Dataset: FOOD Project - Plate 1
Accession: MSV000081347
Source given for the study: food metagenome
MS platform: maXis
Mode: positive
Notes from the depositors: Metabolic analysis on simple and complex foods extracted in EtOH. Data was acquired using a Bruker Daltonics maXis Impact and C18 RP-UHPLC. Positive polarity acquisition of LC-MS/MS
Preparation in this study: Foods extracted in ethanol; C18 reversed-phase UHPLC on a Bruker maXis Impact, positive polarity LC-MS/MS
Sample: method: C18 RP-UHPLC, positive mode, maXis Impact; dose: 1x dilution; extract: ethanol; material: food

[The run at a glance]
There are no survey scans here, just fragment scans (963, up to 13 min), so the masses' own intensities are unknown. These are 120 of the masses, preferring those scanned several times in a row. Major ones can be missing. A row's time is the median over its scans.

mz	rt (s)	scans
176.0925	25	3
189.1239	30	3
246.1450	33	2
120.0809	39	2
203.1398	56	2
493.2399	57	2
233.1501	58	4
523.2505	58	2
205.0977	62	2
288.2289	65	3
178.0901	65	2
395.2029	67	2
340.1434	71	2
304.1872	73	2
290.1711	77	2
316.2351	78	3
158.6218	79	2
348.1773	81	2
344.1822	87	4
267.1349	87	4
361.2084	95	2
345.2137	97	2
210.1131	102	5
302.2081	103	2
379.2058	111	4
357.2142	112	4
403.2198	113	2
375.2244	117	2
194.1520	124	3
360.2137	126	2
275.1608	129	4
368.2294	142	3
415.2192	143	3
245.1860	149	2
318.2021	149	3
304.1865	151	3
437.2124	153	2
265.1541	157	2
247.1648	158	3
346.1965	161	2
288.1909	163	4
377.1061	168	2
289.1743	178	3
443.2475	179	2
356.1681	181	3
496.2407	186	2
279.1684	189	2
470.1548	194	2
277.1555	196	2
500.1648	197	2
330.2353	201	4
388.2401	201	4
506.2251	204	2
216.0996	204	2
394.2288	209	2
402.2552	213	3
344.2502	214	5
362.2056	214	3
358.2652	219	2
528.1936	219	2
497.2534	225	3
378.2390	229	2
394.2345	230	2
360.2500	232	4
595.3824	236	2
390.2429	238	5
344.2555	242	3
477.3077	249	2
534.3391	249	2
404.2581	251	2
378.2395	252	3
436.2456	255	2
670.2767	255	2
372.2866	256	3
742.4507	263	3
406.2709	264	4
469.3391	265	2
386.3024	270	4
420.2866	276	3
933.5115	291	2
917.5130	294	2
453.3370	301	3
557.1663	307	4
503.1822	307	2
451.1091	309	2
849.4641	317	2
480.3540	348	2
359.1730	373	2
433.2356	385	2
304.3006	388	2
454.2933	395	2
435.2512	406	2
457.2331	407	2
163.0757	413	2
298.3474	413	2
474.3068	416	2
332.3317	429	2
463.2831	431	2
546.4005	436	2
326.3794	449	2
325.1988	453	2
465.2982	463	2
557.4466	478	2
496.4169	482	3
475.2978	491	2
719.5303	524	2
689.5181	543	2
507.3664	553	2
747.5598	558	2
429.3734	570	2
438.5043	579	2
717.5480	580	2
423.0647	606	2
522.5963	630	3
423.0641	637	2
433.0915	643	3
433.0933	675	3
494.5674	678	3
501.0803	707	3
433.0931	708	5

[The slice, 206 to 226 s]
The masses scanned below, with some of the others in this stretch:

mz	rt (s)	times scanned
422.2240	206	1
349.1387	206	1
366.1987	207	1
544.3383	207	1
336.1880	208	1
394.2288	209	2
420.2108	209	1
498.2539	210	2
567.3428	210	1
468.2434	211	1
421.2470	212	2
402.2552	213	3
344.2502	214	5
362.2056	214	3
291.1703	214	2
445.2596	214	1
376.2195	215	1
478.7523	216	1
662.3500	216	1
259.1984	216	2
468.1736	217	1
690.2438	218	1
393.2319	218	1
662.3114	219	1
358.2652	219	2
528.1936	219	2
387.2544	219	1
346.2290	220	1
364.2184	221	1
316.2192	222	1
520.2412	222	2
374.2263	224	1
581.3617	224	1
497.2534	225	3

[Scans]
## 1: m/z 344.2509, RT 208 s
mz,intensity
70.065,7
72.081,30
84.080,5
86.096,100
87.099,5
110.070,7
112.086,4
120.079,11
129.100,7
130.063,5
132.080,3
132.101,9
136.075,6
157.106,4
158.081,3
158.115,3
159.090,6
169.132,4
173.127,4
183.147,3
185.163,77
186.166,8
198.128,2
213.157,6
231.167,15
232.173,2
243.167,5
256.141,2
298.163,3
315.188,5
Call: Small ions: 72.081 C4H10N+, 70.065 C4H8N+. No confident formula. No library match.

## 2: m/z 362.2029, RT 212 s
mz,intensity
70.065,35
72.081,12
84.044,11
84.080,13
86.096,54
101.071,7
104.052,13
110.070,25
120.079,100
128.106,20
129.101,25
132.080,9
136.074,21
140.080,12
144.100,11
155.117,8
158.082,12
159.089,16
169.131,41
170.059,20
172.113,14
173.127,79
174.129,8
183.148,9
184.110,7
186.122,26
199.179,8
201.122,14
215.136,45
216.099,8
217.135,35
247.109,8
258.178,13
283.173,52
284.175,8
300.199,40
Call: Small ions: 158.082 C7H12NO3+, 101.071 C4H9N2O+, 72.081 C4H10N+, 70.065 C4H8N+. Often a marker: 70.065 (proline immonium); isomers are possible. No confident formula. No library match.

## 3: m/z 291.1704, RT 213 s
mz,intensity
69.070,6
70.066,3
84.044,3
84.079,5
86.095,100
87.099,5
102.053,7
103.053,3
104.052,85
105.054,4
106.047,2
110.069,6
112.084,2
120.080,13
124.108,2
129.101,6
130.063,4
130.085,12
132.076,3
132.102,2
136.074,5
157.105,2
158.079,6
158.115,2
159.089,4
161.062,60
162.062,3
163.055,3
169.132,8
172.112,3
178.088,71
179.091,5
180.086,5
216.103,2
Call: Tentative composition C16H23N2O3+.

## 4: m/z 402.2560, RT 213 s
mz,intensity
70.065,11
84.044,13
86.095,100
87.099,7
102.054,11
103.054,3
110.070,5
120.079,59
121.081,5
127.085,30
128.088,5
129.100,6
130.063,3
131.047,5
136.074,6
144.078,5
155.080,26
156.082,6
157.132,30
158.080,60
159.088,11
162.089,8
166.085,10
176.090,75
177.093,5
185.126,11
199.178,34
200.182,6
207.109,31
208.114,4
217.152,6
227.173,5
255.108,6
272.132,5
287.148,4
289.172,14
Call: Small ions: 84.044 C4H6NO+, 70.065 C4H8N+. No confident formula. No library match.

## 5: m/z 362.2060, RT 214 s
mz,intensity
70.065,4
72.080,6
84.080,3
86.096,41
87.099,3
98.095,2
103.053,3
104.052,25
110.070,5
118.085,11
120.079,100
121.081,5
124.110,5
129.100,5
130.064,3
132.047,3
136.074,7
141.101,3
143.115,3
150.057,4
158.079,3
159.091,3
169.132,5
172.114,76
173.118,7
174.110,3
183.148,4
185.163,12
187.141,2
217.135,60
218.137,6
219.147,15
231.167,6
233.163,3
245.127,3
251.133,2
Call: Fragments: 219.147 C11H20N2NaO+, 217.135 C13H17N2O+, 169.132 C7H18N2NaO+, 136.074 C6H11NNaO+, 124.110 C6H15NNa+, 72.080 C4H10N+. Tentative composition C17H29N3NaO4+.

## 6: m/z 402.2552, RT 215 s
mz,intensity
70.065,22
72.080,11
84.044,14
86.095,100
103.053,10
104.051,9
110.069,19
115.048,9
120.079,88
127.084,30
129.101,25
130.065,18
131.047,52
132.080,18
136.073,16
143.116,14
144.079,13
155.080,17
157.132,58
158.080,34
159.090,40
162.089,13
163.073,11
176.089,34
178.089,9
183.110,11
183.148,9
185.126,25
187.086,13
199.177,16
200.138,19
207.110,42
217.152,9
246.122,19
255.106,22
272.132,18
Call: Small ions: 84.044 C4H6NO+, 72.080 C4H10N+, 70.065 C4H8N+. Often a marker: 70.065 (proline immonium); isomers are possible. No confident formula. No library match.

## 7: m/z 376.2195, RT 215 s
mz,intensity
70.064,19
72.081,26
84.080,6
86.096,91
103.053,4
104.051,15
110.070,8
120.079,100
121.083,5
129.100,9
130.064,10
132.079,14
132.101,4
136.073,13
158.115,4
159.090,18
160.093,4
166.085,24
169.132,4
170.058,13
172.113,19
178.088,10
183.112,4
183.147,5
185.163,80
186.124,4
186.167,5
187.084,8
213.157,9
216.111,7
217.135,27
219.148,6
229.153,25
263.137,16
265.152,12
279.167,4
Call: Small ions: 84.080 C5H10N+, 72.081 C4H10N+. No confident formula. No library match.

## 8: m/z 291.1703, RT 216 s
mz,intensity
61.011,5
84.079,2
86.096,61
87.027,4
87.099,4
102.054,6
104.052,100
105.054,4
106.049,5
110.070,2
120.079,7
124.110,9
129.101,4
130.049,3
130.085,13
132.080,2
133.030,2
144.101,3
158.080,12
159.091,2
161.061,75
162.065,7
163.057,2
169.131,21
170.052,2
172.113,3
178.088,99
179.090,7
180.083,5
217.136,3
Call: Tentative composition C16H23N2O3+.

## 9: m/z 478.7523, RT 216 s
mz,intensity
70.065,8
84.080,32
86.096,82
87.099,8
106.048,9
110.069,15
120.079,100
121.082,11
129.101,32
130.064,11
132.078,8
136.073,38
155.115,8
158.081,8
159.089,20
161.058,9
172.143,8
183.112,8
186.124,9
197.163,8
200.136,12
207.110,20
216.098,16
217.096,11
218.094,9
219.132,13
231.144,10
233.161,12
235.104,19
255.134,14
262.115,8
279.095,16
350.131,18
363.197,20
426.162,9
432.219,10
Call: Small ions: 70.065 C4H8N+. No confident formula. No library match.

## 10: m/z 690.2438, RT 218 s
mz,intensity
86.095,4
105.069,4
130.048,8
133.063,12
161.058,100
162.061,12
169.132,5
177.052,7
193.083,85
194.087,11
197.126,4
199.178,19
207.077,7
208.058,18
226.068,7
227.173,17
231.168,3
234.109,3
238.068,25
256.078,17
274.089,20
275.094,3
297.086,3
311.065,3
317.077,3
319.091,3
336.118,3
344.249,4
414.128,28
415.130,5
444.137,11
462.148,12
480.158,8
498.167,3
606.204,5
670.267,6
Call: Formula C32H32FN9O8 ([M+H]+), rings plus double bonds: 21. No structure assigned.

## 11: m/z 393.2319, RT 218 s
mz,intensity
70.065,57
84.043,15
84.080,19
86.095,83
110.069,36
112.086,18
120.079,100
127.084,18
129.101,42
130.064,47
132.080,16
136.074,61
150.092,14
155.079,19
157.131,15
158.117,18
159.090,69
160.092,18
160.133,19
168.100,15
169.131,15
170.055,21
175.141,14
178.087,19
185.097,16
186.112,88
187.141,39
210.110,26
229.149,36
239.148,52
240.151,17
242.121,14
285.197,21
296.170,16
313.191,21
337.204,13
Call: Small ions: 150.092 C9H12NO+, 84.080 C5H10N+, 70.065 C4H8N+. Often a marker: 84.080 (lysine or pipecolate immonium), 70.065 (proline immonium); isomers are possible. No confident formula. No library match.

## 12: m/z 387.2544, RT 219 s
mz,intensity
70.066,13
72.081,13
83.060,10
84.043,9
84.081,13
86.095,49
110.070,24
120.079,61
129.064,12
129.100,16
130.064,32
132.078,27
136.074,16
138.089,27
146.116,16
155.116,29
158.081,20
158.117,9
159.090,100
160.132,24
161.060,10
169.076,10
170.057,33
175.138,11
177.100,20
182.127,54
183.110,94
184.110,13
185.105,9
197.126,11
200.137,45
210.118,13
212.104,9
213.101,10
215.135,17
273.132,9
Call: Small ions: 84.081 C5H10N+, 72.081 C4H10N+, 70.066 C4H8N+. No confident formula. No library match.

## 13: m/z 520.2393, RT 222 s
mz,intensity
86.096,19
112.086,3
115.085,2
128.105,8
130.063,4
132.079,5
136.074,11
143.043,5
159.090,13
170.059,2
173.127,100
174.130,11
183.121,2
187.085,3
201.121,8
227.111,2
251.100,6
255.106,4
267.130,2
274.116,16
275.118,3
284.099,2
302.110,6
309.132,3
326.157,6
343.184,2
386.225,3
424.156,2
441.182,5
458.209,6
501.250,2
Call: C24H34N5O8+; most likely C24H33N5O8 as [M+H]+. No structure assigned. Class: Polypeptides.

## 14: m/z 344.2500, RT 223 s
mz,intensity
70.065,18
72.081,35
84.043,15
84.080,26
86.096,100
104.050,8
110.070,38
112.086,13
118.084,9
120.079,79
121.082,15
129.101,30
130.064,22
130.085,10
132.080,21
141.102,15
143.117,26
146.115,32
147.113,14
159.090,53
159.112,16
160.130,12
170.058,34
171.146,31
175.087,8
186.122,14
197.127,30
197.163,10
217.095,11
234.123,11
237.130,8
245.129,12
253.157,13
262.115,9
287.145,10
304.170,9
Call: Small ions: 104.050 C7H6N+, 72.081 C4H10N+, 70.065 C4H8N+. Often a marker: 70.065 (proline immonium); isomers are possible. No confident formula. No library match.

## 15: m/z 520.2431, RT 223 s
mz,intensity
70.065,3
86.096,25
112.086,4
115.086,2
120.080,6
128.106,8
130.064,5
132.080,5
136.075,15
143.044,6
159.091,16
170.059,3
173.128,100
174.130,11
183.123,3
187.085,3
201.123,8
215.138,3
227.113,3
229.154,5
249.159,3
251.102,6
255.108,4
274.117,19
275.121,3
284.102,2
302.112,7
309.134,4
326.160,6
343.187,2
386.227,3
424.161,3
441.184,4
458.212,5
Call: C24H34N5O8+; most likely C24H33N5O8 as [M+H]+. No structure assigned. Class: Polypeptides.

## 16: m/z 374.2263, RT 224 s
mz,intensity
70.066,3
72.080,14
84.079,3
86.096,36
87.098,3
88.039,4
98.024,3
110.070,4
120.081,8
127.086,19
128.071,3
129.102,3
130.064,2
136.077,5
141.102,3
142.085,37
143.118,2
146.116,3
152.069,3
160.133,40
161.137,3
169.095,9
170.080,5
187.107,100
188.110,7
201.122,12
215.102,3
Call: Small ions: 86.096 C5H12N+, 72.080 C4H10N+. Often a marker: 86.096 (leucine or isoleucine immonium); isomers are possible. No confident formula. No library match.

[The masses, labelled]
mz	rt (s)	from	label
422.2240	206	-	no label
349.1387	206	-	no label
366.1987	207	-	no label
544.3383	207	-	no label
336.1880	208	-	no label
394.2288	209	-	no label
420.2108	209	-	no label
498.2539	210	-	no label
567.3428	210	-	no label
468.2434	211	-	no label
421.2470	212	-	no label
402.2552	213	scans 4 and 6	no label
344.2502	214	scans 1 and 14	no label
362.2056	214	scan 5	tentatively C17H29N3NaO4+
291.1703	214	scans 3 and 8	tentatively C16H23N2O3+
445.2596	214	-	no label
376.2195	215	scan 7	no label
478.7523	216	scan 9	no label
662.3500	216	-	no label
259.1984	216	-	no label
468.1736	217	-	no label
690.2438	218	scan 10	probably C32H32FN9O8 [M+H]+
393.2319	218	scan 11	no label
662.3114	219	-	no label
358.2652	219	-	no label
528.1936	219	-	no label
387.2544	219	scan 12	no label
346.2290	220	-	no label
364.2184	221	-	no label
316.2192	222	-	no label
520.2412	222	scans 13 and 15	probably C24H33N5O8 [M+H]+
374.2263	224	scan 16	no label
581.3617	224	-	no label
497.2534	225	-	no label